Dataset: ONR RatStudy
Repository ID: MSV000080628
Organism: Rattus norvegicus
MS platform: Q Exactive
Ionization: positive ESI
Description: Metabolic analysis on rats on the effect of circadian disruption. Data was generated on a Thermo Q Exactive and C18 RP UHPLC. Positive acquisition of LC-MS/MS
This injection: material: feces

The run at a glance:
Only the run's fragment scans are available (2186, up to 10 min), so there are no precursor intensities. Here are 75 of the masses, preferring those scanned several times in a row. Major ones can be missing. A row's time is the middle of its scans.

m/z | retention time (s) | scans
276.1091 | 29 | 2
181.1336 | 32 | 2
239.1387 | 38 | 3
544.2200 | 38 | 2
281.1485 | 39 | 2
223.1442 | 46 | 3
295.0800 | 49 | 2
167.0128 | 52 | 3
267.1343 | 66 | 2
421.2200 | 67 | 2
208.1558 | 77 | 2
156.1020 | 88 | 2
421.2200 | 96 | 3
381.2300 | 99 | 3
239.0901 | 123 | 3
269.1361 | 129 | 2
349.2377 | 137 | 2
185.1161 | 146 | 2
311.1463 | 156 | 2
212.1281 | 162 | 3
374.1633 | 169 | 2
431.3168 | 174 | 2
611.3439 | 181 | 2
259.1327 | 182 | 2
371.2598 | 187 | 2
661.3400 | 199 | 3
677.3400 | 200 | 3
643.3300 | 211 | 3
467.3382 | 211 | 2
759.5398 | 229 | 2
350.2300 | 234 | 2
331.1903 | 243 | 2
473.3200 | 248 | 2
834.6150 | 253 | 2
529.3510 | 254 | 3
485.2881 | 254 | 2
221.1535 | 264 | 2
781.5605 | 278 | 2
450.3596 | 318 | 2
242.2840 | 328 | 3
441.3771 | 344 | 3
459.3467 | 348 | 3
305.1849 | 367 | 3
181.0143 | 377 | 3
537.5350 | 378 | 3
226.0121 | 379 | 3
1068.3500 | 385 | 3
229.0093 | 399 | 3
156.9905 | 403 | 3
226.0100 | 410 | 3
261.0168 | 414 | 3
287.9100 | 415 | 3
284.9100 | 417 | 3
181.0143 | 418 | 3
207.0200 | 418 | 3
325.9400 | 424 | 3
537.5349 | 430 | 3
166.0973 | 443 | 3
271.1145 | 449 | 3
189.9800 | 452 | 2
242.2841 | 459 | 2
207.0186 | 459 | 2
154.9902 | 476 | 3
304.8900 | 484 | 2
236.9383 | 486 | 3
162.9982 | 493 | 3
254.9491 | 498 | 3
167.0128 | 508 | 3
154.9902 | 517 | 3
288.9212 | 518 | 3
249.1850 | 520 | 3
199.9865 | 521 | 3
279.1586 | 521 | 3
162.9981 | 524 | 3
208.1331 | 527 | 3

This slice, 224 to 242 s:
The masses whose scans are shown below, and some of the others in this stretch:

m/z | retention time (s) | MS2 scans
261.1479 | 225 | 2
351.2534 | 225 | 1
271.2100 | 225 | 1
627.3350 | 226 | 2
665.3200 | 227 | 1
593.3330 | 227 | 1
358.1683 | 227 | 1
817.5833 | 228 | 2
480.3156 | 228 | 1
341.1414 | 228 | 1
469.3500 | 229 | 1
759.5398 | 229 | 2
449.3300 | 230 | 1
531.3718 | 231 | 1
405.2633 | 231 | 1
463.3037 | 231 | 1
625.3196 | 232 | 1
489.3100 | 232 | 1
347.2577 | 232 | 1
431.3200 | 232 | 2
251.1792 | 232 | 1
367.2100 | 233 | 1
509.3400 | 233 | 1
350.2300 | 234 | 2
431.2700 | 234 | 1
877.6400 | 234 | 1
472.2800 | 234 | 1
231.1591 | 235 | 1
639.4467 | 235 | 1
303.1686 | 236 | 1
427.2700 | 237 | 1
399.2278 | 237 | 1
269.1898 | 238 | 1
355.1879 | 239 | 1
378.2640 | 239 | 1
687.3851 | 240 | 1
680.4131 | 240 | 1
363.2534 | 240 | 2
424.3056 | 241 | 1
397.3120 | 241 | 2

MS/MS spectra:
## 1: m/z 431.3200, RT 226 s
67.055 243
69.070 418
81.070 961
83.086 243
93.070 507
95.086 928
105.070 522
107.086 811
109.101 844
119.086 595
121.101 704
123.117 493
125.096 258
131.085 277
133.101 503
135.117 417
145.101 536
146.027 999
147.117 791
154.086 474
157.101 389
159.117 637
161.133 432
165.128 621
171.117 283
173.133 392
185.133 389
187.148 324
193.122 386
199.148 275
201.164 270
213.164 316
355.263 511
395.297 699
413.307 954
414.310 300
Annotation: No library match. Formula: undetermined. Fragments with one fitting formula: 173.133 C13H17+, 171.117 C13H15+, 161.133 C12H17+, 159.117 C12H15+, 157.101 C12H13+, 147.117 C11H15+, 145.101 C11H13+, 135.117 C10H15+, 131.085 C10H11+, 123.117 C9H15+, 119.086 C9H11+, 109.101 C8H13+, 107.086 C8H11+, 105.070 C8H9+, 95.086 C7H11+, 93.070 C7H9+, 83.086 C6H11+, 81.070 C6H9+, 69.070 C5H9+, 67.055 C5H7+.

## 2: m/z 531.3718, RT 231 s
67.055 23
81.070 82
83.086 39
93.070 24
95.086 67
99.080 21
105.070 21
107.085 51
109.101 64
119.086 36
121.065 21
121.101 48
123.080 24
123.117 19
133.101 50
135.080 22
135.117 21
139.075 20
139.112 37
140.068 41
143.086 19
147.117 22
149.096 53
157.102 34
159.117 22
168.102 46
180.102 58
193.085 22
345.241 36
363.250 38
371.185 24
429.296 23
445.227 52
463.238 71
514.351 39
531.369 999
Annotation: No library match. Formula: undetermined. Fragments with one fitting formula: 159.117 C12H15+, 157.102 C12H13+, 147.117 C11H15+, 143.086 C11H11+, 135.117 C10H15+, 123.117 C9H15+, 119.086 C9H11+, 109.101 C8H13+, 107.085 C8H11+, 105.070 C8H9+, 95.086 C7H11+, 93.070 C7H9+, 83.086 C6H11+, 81.070 C6H9+, 67.055 C5H7+.

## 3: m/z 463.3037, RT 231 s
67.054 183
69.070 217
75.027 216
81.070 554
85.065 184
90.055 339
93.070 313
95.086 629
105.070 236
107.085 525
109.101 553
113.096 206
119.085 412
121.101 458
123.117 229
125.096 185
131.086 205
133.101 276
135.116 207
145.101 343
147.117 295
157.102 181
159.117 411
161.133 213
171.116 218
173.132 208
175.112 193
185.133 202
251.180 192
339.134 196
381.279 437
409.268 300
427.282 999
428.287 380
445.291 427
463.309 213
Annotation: The ion is C27H43O6+.
Fragment ions:
  67.054: C5H7+
  69.070: C5H9+
  81.070: C6H9+
  85.065: C5H9O+
  93.070: C7H9+
  95.086: C7H11+
  105.070: C8H9+
  107.085: C8H11+
  109.101: C8H13+
  113.096: C7H13O+
  119.085: C9H11+
  123.117: C9H15+
  125.096: C8H13O+
  131.086: C10H11+
  135.116: C10H15+
  145.101: C11H13+
  147.117: C11H15+
  157.102: C12H13+
  159.117: C12H15+
  161.133: C12H17+
  171.116: C13H15+
  173.132: C13H17+
  175.112: C12H15O+
  185.133: C14H17+
  251.180: C19H23+
  381.279: C26H37O2+
  427.282: C27H39O4+ (2 H2O lost)
  463.309: C27H43O6+ (precursor)

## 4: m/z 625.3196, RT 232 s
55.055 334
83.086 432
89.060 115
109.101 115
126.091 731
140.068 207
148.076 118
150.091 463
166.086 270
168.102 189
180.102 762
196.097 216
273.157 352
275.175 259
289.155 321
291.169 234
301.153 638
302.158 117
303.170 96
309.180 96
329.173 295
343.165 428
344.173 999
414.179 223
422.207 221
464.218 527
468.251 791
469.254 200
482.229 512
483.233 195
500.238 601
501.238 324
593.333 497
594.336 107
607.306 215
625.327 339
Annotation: Likely formula C33H44N4O8 ([M+H]+, ion C33H45N4O8+). Likely class: Tetrapyrroles and derivatives. A better scan would help confirm this.
Fragment ions:
  55.055: C4H7+
  83.086: C6H11+
  109.101: C8H13+
  126.091: C7H12NO+
  140.068: C5H8N4O+•
  148.076: C9H10NO+
  150.091: C9H12NO+
  166.086: C9H12NO2+
  168.102: C9H14NO2+
  180.102: C10H14NO2+
  196.097: C10H14NO3+
  275.175: C16H23N2O2+
  289.155: C16H21N2O3+
  291.169: C16H23N2O3+
  303.170: C17H23N2O3+
  309.180: C16H25N2O4+
  343.165: C19H23N2O4+
  414.179: C22H26N2O6+•
  422.207: C24H28N3O4+
  464.218: C26H30N3O5+
  500.238: C26H34N3O7+
  501.238: C30H33N2O5+
  625.327: C33H45N4O8+ (precursor)

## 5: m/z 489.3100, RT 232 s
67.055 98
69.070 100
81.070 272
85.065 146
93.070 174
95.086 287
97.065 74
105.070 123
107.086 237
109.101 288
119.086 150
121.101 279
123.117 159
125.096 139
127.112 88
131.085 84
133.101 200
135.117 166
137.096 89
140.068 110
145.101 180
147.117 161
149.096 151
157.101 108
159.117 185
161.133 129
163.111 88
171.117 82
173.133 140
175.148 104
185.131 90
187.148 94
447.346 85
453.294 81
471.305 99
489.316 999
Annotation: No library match. Candidate ion formulas, none certain: C31H41N2O3+ 0.19. Fragments with one fitting formula: 173.133 C13H17+, 171.117 C13H15+, 161.133 C12H17+, 159.117 C12H15+, 157.101 C12H13+, 147.117 C11H15+, 145.101 C11H13+, 135.117 C10H15+, 131.085 C10H11+, 123.117 C9H15+, 119.086 C9H11+, 109.101 C8H13+, 107.086 C8H11+, 105.070 C8H9+, 95.086 C7H11+, 93.070 C7H9+, 81.070 C6H9+, 69.070 C5H9+, 67.055 C5H7+.

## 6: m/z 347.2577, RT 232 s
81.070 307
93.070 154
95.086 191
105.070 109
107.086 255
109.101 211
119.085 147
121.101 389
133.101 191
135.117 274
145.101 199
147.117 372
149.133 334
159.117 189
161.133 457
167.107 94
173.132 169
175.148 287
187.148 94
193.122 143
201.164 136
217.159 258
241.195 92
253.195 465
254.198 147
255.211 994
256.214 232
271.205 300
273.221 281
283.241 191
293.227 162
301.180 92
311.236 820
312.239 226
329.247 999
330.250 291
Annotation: Level 3: related to the [M+H-H2O]+ ion of a known compound, CC(C=CC(=O)O)C1CCC2C3CCC4CC(O)CCC4(C)C3CC(O)C12C, with -C2H2 (-26.0157 Da). That gives C22H35O3+. Treat the relationship as a lead only.
Fragment ions:
  81.070: C6H9+
  93.070: C7H9+
  95.086: C7H11+
  105.070: C8H9+
  107.086: C8H11+
  109.101: C8H13+
  119.085: C9H11+
  135.117: C10H15+
  145.101: C11H13+
  147.117: C11H15+
  149.133: C11H17+
  159.117: C12H15+
  161.133: C12H17+
  167.107: C10H15O2+
  173.132: C13H17+
  175.148: C13H19+
  187.148: C14H19+
  193.122: C12H17O2+
  201.164: C15H21+
  253.195: C19H25+
  255.211: C19H27+ (C3H8O3 lost)
  283.241: C21H31+ (CH2O2 + H2O lost)
  293.227: C22H29+ (3 H2O lost)
  311.236: C22H31O+ (2 H2O lost)
  329.247: C22H33O2+ (H2O lost)

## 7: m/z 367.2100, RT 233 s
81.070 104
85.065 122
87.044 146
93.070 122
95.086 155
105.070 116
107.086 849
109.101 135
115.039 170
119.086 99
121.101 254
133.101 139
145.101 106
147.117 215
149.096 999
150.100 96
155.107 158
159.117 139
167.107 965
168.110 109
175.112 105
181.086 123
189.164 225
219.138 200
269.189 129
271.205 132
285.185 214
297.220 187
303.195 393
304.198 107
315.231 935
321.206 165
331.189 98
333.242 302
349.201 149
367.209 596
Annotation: Best ion formula, uncertain: C20H31O6+. This ion alone may not settle the call.
Fragment ions:
  81.070: C6H9+
  85.065: C5H9O+
  87.044: C4H7O2+
  93.070: C7H9+
  95.086: C7H11+
  105.070: C8H9+
  107.086: C8H11+
  109.101: C8H13+
  115.039: C5H7O3+
  119.086: C9H11+
  145.101: C11H13+
  147.117: C11H15+
  149.096: C10H13O+
  155.107: C9H15O2+
  159.117: C12H15+
  167.107: C10H15O2+
  175.112: C12H15O+
  181.086: C10H13O3+
  189.164: C14H21+
  219.138: C14H19O2+
  269.189: C19H25O+
  271.205: C19H27O+ (CH4O5 lost)
  285.185: C19H25O2+
  303.195: C19H27O3+ (CH2O2 + H2O lost)
  321.206: C19H29O4+ (CH2O2 lost)
  331.189: C20H27O4+ (2 H2O lost)
  349.201: C20H29O5+ (H2O lost)
  367.209: C20H31O6+ (precursor)

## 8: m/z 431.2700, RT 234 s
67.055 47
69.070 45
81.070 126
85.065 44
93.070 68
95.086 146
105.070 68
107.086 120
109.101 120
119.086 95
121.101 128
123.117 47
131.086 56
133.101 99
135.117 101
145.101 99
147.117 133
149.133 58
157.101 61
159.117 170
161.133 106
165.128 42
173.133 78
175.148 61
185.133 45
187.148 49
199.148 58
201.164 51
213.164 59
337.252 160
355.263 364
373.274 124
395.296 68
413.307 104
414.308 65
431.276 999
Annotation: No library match. Candidate ion formulas, none certain: C28H35N2O2+ 0.16. Fragments with one fitting formula: 173.133 C13H17+, 161.133 C12H17+, 159.117 C12H15+, 157.101 C12H13+, 149.133 C11H17+, 147.117 C11H15+, 145.101 C11H13+, 135.117 C10H15+, 131.086 C10H11+, 123.117 C9H15+, 119.086 C9H11+, 109.101 C8H13+, 107.086 C8H11+, 105.070 C8H9+, 95.086 C7H11+, 93.070 C7H9+, 81.070 C6H9+, 69.070 C5H9+, 67.055 C5H7+.

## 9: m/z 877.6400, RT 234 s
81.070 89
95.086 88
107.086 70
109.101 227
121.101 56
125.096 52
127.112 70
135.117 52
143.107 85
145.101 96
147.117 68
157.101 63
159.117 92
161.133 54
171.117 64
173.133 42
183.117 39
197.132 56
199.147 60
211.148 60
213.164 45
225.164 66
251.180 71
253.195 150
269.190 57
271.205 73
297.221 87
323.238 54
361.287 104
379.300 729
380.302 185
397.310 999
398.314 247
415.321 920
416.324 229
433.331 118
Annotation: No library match. Formula: undetermined. Fragments with one fitting formula: 171.117 C13H15+, 161.133 C12H17+, 159.117 C12H15+, 157.101 C12H13+, 147.117 C11H15+, 145.101 C11H13+, 143.107 C8H15O2+, 135.117 C10H15+, 109.101 C8H13+, 107.086 C8H11+, 95.086 C7H11+, 81.070 C6H9+.

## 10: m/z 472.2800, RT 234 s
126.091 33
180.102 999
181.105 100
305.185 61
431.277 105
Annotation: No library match. Candidate ion formulas, none certain: C26H38N3O5+ 0.15.

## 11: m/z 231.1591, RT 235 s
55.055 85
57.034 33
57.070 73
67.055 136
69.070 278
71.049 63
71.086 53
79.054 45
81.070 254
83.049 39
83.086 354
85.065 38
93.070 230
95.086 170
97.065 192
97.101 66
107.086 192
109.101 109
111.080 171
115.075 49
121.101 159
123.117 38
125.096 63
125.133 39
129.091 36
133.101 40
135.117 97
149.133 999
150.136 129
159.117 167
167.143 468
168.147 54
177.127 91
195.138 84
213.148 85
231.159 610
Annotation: The ion is C12H23O4+. Likely class: Fatty Acyls.
Fragment ions:
  55.055: C4H7+
  57.070: C4H9+
  67.055: C5H7+
  69.070: C5H9+
  71.049: C4H7O+
  71.086: C5H11+
  79.054: C6H7+
  81.070: C6H9+
  83.086: C6H11+
  93.070: C7H9+
  95.086: C7H11+
  97.065: C6H9O+
  97.101: C7H13+
  107.086: C8H11+
  109.101: C8H13+
  111.080: C7H11O+
  115.075: C6H11O2+
  125.096: C8H13O+
  135.117: C10H15+
  149.133: C11H17+
  159.117: C12H15+
  167.143: C11H19O+ (CH2O2 + H2O lost)
  177.127: C12H17O+ (3 H2O lost)
  195.138: C12H19O2+ (2 H2O lost)
  213.148: C12H21O3+ (H2O lost)
  231.159: C12H23O4+ (precursor)

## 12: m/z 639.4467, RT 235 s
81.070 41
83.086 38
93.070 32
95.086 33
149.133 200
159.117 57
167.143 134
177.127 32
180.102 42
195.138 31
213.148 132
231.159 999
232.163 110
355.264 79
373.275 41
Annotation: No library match. Formula: undetermined. Fragments with one fitting formula: 159.117 C12H15+, 149.133 C11H17+.

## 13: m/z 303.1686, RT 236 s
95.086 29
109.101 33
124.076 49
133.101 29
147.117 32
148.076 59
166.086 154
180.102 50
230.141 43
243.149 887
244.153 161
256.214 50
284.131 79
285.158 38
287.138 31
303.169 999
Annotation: [M+H]+ of C17H22N2O3; a weak lead is CCC1=C(C)C(=O)NC1=Cc1[nH]c(C)c(CCC(=O)O)c1C or something close to it. Likely class: Tetrapyrroles and derivatives.
Fragment ions:
  124.076: C7H10NO+
  148.076: C9H10NO+
  166.086: C9H12NO2+
  180.102: C10H14NO2+
  243.149: C15H19N2O+ (C2H4O2 lost)
  285.158: C17H21N2O2+ (H2O lost)
  303.169: C17H23N2O3+ (precursor)
Chance of each structure for C17H22N2O3 [M+H]+:
  0.29 CCC1=C(C)C(=O)NC1=Cc1[nH]c(C)c(CCC(=O)O)c1C
  0.05 CCC1=C(CC)C(=Cc2[nH]cc(CCC(=O)O)c2C)NC1=O
  0.04 CCC1=C(C)C(=O)NC1=Cc1cc(C)c(CCCC(=O)O)[nH]1
  0.62 none of these

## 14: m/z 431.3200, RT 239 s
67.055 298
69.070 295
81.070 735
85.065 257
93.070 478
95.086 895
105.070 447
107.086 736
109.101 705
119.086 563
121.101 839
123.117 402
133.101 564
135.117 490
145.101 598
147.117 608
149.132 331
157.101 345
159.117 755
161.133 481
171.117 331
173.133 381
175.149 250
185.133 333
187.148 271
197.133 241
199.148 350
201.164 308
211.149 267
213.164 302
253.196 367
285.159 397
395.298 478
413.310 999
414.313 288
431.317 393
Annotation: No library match. Candidate ion formulas, none certain: C24H47O4S+ 0.29. Losses from the precursor: H2O to 413.310, 2 H2O to 395.298. Fragments with one fitting formula: 173.133 C13H17+, 171.117 C13H15+, 161.133 C12H17+, 159.117 C12H15+, 157.101 C12H13+, 149.132 C11H17+, 147.117 C11H15+, 145.101 C11H13+, 135.117 C10H15+, 123.117 C9H15+, 119.086 C9H11+, 109.101 C8H13+, 107.086 C8H11+, 105.070 C8H9+, 95.086 C7H11+, 93.070 C7H9+, 81.070 C6H9+, 69.070 C5H9+, 67.055 C5H7+.

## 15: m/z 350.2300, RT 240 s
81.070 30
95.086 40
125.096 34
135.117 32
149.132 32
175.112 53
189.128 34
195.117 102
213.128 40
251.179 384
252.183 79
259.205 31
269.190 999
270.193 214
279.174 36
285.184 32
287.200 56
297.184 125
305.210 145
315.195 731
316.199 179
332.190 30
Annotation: [M+NH4]+ of C20H28O4; a weak lead is CC(C)(O)c1ccc2c(c1)C(O)CC1C(C)(C(=O)O)CCCC21C or something close to it.
Fragment ions:
  95.086: C7H11+
  175.112: C12H15O+
  251.179: C19H23+
  269.190: C19H25O+
  287.200: C19H27O2+ (CH5NO2 lost)
  297.184: C20H25O2+ (2 H2O + NH3 lost)
  305.210: C19H29O3+ (CH3NO lost)
  315.195: C20H27O3+ (H2O + NH3 lost)
Chance of each structure for C20H28O4 [M+NH4]+:
  0.28 CC(C)(O)c1ccc2c(c1)C(O)CC1C(C)(C(=O)O)CCCC21C
  0.12 CC(CO)c1ccc2c(c1)C(O)CC1C(C)(C(=O)O)CCCC21C
  0.05 1beta,7beta-Dihydroxydehydroabietic acid, CC(C)c1ccc2c(c1)C(O)CC1C(C)(C(=O)O)CCC(O)C21C
  0.03 CC(C)(O)c1ccc2c(c1)CCC1C(C)(C(=O)O)CCC(O)C21C
  0.03 CC(O)(CO)c1ccc2c(c1)CCC1C(C)(C(=O)O)CCCC21C
  0.49 none of these

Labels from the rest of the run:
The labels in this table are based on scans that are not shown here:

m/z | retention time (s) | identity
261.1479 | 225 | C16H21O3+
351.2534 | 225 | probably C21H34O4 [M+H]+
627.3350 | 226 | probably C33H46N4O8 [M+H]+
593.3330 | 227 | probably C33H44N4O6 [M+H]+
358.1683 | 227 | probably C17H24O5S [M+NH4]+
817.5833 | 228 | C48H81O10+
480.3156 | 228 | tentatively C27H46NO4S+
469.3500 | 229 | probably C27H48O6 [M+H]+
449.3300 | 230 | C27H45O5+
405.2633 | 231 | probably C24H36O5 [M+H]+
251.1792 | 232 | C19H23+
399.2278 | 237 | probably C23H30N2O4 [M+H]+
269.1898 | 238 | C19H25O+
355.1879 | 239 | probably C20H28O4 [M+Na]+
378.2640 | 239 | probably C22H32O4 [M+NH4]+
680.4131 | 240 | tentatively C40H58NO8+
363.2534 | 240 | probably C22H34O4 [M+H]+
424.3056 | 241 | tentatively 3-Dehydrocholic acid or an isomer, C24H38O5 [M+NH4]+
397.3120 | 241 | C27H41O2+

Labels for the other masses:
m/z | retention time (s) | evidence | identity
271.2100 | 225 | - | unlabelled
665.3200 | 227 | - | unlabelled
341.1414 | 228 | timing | probably [M+H]+ of the molecule that gives 358.1683 (C17H24O5S)
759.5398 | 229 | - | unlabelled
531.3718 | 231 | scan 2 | unlabelled
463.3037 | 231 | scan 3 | C27H43O6+
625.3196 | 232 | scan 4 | probably C33H44N4O8 [M+H]+
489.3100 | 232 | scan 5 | unlabelled
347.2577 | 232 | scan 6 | C22H35O3+
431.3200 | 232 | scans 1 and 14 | unlabelled
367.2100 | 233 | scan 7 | tentatively C20H31O6+
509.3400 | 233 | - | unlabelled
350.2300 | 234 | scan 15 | tentatively CC(C)(O)c1ccc2c(c1)C(O)CC1C(C)(C(=O)O)CCCC21C or an isomer, C20H28O4 [M+NH4]+
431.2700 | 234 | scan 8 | unlabelled
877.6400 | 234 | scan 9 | unlabelled
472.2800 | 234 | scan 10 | unlabelled
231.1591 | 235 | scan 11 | C12H23O4+
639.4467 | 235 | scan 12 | unlabelled
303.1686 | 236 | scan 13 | tentatively CCC1=C(C)C(=O)NC1=Cc1[nH]c(C)c(CCC(=O)O)c1C or an isomer, C17H22N2O3 [M+H]+
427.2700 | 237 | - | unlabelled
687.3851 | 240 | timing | probably [2M+Na]+ of the molecule that gives 355.1879 (C20H28O4)

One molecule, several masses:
- At 227 s, 2 masses probably come from one molecule, C17H24O5S: 358.1683 [M+NH4]+ and 341.1414 [M+H]+.
- At 239 s, 2 masses probably come from one molecule, C20H28O4: 355.1879 [M+Na]+ and 687.3851 [2M+Na]+.